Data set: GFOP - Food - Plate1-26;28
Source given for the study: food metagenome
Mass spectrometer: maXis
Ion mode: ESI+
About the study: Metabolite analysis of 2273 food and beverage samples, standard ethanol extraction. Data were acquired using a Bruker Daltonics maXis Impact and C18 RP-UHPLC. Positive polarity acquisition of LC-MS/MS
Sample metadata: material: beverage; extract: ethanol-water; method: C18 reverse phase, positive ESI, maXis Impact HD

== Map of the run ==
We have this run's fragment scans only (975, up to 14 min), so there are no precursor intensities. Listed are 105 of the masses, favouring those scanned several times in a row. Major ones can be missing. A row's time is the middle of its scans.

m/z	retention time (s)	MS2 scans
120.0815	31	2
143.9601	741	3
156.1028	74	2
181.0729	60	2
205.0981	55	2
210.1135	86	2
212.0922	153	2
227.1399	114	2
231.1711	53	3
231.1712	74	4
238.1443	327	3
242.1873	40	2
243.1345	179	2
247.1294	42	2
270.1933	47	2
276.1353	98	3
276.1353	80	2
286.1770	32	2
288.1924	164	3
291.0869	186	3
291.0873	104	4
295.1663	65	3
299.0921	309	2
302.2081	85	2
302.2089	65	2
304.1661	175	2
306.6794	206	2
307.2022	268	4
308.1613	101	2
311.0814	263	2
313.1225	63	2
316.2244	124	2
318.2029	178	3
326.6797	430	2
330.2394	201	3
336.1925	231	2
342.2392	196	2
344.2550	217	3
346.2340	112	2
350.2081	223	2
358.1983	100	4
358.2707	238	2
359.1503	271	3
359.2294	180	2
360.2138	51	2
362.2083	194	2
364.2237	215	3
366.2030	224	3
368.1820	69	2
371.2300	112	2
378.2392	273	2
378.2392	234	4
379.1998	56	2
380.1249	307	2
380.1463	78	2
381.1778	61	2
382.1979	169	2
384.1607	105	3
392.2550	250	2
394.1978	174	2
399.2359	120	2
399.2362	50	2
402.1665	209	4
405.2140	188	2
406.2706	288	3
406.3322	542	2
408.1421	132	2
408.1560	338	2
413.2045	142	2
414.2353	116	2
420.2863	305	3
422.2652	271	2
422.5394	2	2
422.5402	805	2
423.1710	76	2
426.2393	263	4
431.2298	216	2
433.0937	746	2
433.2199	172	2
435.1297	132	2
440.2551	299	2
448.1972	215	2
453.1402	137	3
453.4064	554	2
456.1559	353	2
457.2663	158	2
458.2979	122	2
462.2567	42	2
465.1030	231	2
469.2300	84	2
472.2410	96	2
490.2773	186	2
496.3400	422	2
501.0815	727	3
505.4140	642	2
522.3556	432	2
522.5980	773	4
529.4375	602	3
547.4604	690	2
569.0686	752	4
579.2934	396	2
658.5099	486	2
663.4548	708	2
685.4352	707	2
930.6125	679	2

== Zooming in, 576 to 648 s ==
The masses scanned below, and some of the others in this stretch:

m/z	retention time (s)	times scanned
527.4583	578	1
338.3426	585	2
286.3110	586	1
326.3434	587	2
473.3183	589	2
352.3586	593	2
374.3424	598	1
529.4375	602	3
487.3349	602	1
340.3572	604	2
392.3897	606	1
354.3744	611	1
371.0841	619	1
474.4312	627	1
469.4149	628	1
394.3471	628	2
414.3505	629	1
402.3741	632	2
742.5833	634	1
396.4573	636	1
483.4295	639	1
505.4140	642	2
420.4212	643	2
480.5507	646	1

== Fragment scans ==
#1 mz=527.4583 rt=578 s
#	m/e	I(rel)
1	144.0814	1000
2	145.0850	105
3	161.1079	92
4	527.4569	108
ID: Likely formula C34H58N2O2 ([M+H]+, ion C34H59N2O2+). Likely class: Indoles and derivatives.
Assigned peaks:
144.0814: C10H10N+
161.1079: C10H13N2+
527.4569: C34H59N2O2+ (precursor)

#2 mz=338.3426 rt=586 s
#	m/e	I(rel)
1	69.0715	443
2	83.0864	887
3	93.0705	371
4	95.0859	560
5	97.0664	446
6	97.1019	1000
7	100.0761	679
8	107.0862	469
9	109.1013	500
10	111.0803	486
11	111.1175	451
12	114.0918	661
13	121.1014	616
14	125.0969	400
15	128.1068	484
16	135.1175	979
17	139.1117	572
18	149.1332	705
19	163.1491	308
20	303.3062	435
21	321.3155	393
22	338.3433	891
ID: Likely formula C22H43NO ([M+H]+, ion C22H44NO+). Likely class: Fatty Acyls.
Assigned peaks:
83.0864: C6H11+
93.0705: C7H9+
95.0859: C7H11+
97.1019: C7H13+
100.0761: C5H10NO+
107.0862: C8H11+
109.1013: C8H13+
111.0803: C7H11O+
111.1175: C8H15+
114.0918: C6H12NO+
121.1014: C9H13+
125.0969: C8H13O+
128.1068: C7H14NO+
135.1175: C10H15+
139.1117: C9H15O+
149.1332: C11H17+
163.1491: C12H19+
303.3062: C22H39+ (loss of H2O + NH3)
321.3155: C22H41O+ (loss of NH3)
338.3433: C22H44NO+ (precursor)

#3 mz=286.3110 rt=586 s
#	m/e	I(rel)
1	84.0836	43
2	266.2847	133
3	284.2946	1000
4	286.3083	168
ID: Tentative composition C18H40NO+.

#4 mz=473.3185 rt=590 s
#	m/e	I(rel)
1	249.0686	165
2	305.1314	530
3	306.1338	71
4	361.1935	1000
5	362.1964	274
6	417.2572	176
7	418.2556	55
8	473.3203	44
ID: Likely formula C29H45O3P ([M+H]+, ion C29H46O3P+).
Assigned peaks:
249.0686: C13H14O3P+
305.1314: C17H22O3P+
361.1935: C21H30O3P+
417.2572: C25H38O3P+ (loss of C4H8)
473.3203: C29H46O3P+ (precursor)
Chance of each structure for C29H45O3P [M+H]+:
25% CC(C)(C)c1ccc(OP(C)(=O)Oc2ccc(C(C)(C)C)cc2C(C)(C)C)c(C(C)(C)C)c1
14% bis(2,4-ditert-butylphenyl) methyl phosphite, COP(Oc1ccc(C(C)(C)C)cc1C(C)(C)C)Oc1ccc(C(C)(C)C)cc1C(C)(C)C
11% Cc1cc(C(C)(C)C)c(OP(O)Oc2ccc(C(C)(C)C)cc2C(C)(C)C)c(C(C)(C)C)c1
50% something else

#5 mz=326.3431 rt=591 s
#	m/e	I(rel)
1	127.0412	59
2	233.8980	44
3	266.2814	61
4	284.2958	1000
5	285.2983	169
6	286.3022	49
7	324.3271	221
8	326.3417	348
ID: Likely formula C21H43NO ([M+H]+, ion C21H44NO+). Likely class: Fatty Acyls.
Assigned peaks:
284.2958: C18H38NO+ (loss of C3H6)
326.3417: C21H44NO+ (precursor)
Chance of each structure for C21H43NO [M+H]+:
33% N-propan-2-yloctadecanamide, CCCCCCCCCCCCCCCCCC(=O)NC(C)C
3% 16-methyl-N-propan-2-ylheptadecanamide, CC(C)CCCCCCCCCCCCCCC(=O)NC(C)C
64% something else

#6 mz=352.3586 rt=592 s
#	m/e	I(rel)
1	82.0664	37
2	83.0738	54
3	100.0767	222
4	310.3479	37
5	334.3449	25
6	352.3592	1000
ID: Tentative composition C23H46NO+.
Assigned peaks:
82.0664: C5H8N+
100.0767: C5H10NO+
310.3479: C21H44N+ (loss of C2H2O)
352.3592: C23H46NO+ (precursor)

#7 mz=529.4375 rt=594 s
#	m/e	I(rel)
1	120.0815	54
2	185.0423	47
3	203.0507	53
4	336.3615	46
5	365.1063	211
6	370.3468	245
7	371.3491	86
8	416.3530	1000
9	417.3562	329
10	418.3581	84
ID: Tentative composition C33H57N2O3+.
Assigned peaks:
370.3468: C26H44N+
416.3530: C27H46NO2+

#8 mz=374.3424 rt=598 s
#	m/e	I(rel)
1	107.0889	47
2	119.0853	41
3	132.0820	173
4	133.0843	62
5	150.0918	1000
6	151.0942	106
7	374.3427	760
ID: Tentative composition C25H44NO+.
Assigned peaks:
119.0853: C9H11+
132.0820: C9H10N+
150.0918: C9H12NO+
374.3427: C25H44NO+ (precursor)

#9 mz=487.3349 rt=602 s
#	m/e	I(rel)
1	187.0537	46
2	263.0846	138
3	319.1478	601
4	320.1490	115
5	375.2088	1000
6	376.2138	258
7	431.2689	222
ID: Likely formula C30H47O3P ([M+H]+, ion C30H48O3P+).
Assigned peaks:
187.0537: C8H12O3P+
263.0846: C14H16O3P+
319.1478: C18H24O3P+
375.2088: C22H32O3P+
Chance of each structure for C30H47O3P [M+H]+:
8% CCP(=O)(Oc1ccc(C(C)(C)C)cc1C(C)(C)C)Oc1ccc(C(C)(C)C)cc1C(C)(C)C (in silico)
6% bis(2,4-ditert-butyl-6-methylphenyl) hydrogen phosphite, Cc1cc(C(C)(C)C)cc(C(C)(C)C)c1OP(O)Oc1c(C)cc(C(C)(C)C)cc1C(C)(C)C
4% bis(2,4-ditert-butylphenyl) ethyl phosphite, CCOP(Oc1ccc(C(C)(C)C)cc1C(C)(C)C)Oc1ccc(C(C)(C)C)cc1C(C)(C)C
4% bis(2,6-ditert-butyl-4-methylphenyl) hydrogen phosphite, Cc1cc(C(C)(C)C)c(OP(O)Oc2c(C(C)(C)C)cc(C)cc2C(C)(C)C)c(C(C)(C)C)c1
78% something else

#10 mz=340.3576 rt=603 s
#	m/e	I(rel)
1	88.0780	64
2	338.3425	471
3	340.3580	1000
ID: Tentative composition C22H46NO+.

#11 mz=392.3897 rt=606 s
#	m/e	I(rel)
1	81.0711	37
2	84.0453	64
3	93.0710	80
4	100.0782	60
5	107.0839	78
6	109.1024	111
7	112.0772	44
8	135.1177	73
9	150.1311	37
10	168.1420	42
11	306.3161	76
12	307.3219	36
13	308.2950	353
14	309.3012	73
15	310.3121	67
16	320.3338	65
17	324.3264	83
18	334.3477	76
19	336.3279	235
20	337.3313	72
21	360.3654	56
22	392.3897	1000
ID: Formula only (level 4): C26H49NO, [M+H]+.
Assigned peaks:
81.0711: C6H9+
84.0453: C4H6NO+
93.0710: C7H9+
109.1024: C8H13+
112.0772: C6H10NO+
135.1177: C10H15+
306.3161: C21H40N+ (loss of C5H10O)
308.2950: C20H38NO+ (loss of C6H12)
310.3121: C20H40NO+ (loss of C6H10)
320.3338: C22H42N+ (loss of C4H8O)
324.3264: C21H42NO+ (loss of C5H8)
334.3477: C23H44N+ (loss of C3H6O)
336.3279: C22H42NO+ (loss of C4H8)
360.3654: C25H46N+ (loss of CH4O)
392.3897: C26H50NO+ (precursor)

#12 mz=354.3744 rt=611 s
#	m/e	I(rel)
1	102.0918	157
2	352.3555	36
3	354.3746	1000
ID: Tentative composition C23H48NO+.
Assigned peaks:
102.0918: C5H12NO+
354.3746: C23H48NO+ (precursor)
Chance of each structure for C23H48NO [M]+:
39% 4-methyl-4-octadecylmorpholin-4-ium, CCCCCCCCCCCCCCCCCC[N+]1(C)CCOCC1
61% something else

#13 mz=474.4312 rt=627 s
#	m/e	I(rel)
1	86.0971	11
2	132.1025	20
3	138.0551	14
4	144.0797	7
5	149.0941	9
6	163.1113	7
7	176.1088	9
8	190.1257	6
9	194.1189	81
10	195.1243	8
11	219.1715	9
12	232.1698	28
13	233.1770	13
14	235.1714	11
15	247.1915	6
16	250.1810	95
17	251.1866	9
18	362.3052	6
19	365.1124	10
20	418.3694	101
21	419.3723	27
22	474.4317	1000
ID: Tentative composition C31H56NO2+.
Assigned peaks:
86.0971: C5H12N+
132.1025: C6H14NO2+
138.0551: C7H8NO2+
176.1088: C11H14NO+
194.1189: C11H16NO2+
232.1698: C15H22NO+
235.1714: C15H23O2+
250.1810: C15H24NO2+
362.3052: C23H40NO2+
418.3694: C27H48NO2+ (loss of C4H8)
474.4317: C31H56NO2+ (precursor)

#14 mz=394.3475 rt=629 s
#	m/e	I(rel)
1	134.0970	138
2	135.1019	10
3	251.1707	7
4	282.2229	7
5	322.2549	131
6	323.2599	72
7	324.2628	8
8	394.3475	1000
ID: [M+H]+ of C28H43N, probably DODPA, CC(C)(C)CC(C)(C)c1ccc(Nc2ccc(C(C)(C)CC(C)(C)C)cc2)cc1.
Assigned peaks:
134.0970: C9H12N+
282.2229: C20H28N+
322.2549: C23H32N+ (loss of C5H12)
394.3475: C28H44N+ (precursor)
Chance of each structure for C28H43N [M+H]+:
70% DODPA, CC(C)(C)CC(C)(C)c1ccc(Nc2ccc(C(C)(C)CC(C)(C)C)cc2)cc1
12% CCCCCC(C)(C)c1ccc(Nc2ccc(C(C)(C)CCCCC)cc2)cc1
4% CCC(C)(C)C(C)(C)c1ccc(Nc2ccc(C(C)(C)C(C)(C)CC)cc2)cc1
14% something else

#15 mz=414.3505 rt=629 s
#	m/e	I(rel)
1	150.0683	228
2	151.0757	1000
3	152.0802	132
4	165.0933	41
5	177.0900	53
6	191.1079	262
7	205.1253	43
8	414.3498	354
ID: Ranked ion formulas (unconfirmed): C24H49NO2P+ 0.16.

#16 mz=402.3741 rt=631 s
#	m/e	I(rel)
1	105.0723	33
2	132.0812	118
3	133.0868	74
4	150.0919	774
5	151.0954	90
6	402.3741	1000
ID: Likely formula C27H47NO ([M+H]+, ion C27H48NO+).
Assigned peaks:
132.0812: C9H10N+
150.0919: C9H12NO+
402.3741: C27H48NO+ (precursor)
Chance of each structure for C27H47NO [M+H]+:
18% N-octadecyl-3-phenylpropanamide, CCCCCCCCCCCCCCCCCCNC(=O)CCc1ccccc1
11% CCCCCCCCCCCCCCCCCCNC(=O)c1ccc(CC)cc1 (in silico)
71% something else

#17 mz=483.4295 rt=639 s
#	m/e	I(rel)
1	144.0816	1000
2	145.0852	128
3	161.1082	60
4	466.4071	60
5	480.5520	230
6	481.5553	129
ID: Neutral formula C32H54N2O ([M+H]+); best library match Tryptamide 482.4, SMILES CCCCCCCCCCCCCCCCCCCCCC(=O)NCCc1c[nH]c2ccccc12. Chain isomers are possible.
Assigned peaks:
144.0816: C10H10N+
161.1082: C10H13N2+
466.4071: C32H52NO+ (loss of NH3)

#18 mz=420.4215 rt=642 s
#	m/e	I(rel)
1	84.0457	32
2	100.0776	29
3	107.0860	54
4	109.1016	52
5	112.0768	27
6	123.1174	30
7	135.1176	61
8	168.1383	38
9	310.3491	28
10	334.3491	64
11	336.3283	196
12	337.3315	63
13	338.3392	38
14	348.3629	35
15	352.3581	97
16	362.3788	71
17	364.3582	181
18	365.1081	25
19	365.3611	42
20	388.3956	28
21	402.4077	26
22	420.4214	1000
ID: Formula C28H53NO ([M+H]+), rings plus double bonds: 3. No structure assigned.
Assigned peaks:
84.0457: C4H6NO+
107.0860: C8H11+
109.1016: C8H13+
112.0768: C6H10NO+
123.1174: C9H15+
135.1176: C10H15+
168.1383: C10H18NO+
310.3491: C21H44N+
334.3491: C23H44N+ (loss of C5H10O)
336.3283: C22H42NO+ (loss of C6H12)
348.3629: C24H46N+ (loss of C4H8O)
352.3581: C23H46NO+ (loss of C5H8)
362.3788: C25H48N+ (loss of C3H6O)
364.3582: C24H46NO+ (loss of C4H8)
388.3956: C27H50N+ (loss of CH4O)
420.4214: C28H54NO+ (precursor)

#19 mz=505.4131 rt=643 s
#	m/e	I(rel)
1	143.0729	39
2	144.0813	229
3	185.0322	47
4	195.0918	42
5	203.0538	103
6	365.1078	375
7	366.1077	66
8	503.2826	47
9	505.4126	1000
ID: Elutes with scan 17, and the two masses fit one molecule, C32H54N2O, as [M+H]+ there and [M+Na]+ here. The ion is then C32H54N2NaO+.

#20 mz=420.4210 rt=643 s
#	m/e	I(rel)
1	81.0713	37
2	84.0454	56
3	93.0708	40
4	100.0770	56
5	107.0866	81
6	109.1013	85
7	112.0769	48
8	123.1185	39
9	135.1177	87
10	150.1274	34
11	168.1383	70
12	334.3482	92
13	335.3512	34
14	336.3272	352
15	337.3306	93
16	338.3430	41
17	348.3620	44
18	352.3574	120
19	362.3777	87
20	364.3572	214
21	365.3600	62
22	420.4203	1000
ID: Level 4: C28H53NO | [M+H]+.
Assigned peaks:
81.0713: C6H9+
84.0454: C4H6NO+
93.0708: C7H9+
100.0770: C5H10NO+
107.0866: C8H11+
109.1013: C8H13+
112.0769: C6H10NO+
135.1177: C10H15+
150.1274: C10H16N+
168.1383: C10H18NO+
334.3482: C23H44N+ (loss of C5H10O)
336.3272: C22H42NO+ (loss of C6H12)
338.3430: C22H44NO+ (loss of C6H10)
348.3620: C24H46N+ (loss of C4H8O)
352.3574: C23H46NO+ (loss of C5H8)
362.3777: C25H48N+ (loss of C3H6O)
364.3572: C24H46NO+ (loss of C4H8)
420.4203: C28H54NO+ (precursor)

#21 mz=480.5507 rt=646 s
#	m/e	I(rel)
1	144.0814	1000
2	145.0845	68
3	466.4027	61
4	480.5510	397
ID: By mass alone: 144.0814 C10H10N+. Ranked ion formulas (unconfirmed): C33H70N+ 0.55.

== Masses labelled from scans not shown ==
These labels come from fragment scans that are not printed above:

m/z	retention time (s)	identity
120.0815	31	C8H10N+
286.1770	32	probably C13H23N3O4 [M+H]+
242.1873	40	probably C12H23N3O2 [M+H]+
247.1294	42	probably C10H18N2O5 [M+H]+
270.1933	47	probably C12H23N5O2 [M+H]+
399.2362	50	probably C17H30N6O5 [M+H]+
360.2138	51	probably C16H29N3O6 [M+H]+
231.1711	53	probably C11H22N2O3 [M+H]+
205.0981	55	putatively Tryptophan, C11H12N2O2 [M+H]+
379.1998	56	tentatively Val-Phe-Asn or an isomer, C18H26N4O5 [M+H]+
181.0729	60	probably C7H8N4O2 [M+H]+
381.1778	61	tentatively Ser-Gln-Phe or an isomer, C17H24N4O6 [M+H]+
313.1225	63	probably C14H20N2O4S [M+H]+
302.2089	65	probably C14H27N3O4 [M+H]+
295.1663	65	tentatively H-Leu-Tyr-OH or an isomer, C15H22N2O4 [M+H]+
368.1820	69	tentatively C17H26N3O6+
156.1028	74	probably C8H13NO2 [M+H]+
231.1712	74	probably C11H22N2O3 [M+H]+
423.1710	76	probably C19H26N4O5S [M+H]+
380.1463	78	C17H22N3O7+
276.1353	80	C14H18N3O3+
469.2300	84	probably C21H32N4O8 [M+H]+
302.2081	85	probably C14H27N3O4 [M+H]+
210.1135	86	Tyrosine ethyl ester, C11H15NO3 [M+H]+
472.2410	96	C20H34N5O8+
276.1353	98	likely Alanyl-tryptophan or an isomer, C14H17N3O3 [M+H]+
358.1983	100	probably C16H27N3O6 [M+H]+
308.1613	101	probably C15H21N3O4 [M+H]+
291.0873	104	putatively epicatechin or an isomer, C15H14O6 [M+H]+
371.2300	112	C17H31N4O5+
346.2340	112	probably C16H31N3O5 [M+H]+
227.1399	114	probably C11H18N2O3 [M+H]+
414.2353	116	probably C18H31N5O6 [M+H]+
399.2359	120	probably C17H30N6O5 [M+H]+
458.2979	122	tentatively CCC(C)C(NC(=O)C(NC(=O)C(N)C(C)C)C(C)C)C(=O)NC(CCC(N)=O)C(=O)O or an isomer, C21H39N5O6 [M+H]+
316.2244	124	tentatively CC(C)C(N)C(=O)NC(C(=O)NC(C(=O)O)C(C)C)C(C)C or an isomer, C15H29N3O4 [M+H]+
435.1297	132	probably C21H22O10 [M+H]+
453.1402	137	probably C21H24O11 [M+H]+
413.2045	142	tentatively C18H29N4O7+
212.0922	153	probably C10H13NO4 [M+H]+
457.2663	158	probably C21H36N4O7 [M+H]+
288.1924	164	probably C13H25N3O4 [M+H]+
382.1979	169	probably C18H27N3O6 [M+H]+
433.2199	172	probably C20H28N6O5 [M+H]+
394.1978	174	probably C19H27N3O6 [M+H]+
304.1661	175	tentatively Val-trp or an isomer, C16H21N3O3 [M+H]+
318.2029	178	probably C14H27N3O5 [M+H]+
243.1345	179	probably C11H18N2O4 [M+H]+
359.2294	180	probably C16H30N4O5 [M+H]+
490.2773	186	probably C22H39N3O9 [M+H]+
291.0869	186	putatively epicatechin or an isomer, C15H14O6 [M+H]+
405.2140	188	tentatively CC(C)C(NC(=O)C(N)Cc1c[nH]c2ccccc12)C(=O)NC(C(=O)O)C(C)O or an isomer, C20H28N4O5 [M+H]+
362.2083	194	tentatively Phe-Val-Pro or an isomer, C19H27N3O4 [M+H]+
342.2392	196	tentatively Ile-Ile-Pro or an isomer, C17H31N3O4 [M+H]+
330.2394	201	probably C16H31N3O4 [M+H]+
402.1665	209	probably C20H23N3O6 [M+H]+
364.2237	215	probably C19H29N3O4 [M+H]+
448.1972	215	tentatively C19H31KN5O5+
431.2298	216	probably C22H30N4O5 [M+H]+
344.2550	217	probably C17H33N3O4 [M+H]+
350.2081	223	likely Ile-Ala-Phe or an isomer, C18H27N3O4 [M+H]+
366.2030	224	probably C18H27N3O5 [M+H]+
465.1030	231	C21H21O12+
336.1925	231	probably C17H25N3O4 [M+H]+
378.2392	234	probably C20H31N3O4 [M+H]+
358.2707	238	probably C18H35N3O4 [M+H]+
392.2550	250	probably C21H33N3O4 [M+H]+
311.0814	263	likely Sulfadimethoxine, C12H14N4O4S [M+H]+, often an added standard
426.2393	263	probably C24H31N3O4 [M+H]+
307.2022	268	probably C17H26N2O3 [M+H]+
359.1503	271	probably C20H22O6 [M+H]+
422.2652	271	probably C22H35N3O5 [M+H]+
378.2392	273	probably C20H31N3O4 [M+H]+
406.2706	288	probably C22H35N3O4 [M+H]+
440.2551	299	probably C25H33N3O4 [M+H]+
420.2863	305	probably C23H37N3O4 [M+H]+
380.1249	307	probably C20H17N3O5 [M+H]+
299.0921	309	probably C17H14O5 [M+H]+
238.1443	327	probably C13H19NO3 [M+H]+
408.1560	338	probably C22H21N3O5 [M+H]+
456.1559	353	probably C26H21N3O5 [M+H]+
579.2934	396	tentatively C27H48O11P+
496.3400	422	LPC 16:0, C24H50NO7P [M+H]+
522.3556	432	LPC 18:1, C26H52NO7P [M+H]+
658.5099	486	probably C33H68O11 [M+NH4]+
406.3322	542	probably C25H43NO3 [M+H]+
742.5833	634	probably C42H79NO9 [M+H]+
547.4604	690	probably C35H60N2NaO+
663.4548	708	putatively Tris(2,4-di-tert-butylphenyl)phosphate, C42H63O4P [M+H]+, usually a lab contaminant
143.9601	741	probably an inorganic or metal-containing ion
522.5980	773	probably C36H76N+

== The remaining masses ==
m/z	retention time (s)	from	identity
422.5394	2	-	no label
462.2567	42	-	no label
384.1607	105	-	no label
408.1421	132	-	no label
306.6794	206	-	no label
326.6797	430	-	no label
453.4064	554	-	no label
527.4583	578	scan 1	probably C34H58N2O2 [M+H]+
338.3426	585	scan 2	probably C22H43NO [M+H]+
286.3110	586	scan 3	tentatively C18H40NO+
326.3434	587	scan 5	probably C21H43NO [M+H]+
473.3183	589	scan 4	probably C29H45O3P [M+H]+
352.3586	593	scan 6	tentatively C23H46NO+
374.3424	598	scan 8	tentatively C25H44NO+
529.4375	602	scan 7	tentatively C33H57N2O3+
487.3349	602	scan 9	probably C30H47O3P [M+H]+
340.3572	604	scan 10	tentatively C22H46NO+
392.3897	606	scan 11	probably C26H49NO [M+H]+
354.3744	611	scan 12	tentatively C23H48NO+
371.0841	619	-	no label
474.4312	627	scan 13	tentatively C31H56NO2+
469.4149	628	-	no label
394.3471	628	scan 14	likely DODPA, C28H43N [M+H]+, usually a lab contaminant
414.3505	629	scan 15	no label
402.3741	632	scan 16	probably C27H47NO [M+H]+
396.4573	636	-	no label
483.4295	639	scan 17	putatively Tryptamide 482.4 or an isomer, C32H54N2O [M+H]+
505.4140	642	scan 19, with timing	probably [M+Na]+ of the molecule that gives 483.4295 (putatively Tryptamide 482.4 or an isomer)
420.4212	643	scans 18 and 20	probably C28H53NO [M+H]+
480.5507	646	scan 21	no label
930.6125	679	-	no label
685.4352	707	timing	probably [M+Na]+ of the molecule that gives 663.4548 (putatively Tris(2,4-di-tert-butylphenyl)phosphate), usually a lab contaminant
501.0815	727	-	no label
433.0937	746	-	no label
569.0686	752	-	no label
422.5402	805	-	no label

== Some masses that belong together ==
- At 639 s, 2 masses probably come from one molecule, putatively Tryptamide 482.4 or an isomer (C32H54N2O): 483.4295 [M+H]+ and 505.4140 [M+Na]+.
- At 708 s, 2 masses probably come from one molecule, putatively Tris(2,4-di-tert-butylphenyl)phosphate (C42H63O4P), usually a lab contaminant: 663.4548 [M+H]+ and 685.4352 [M+Na]+.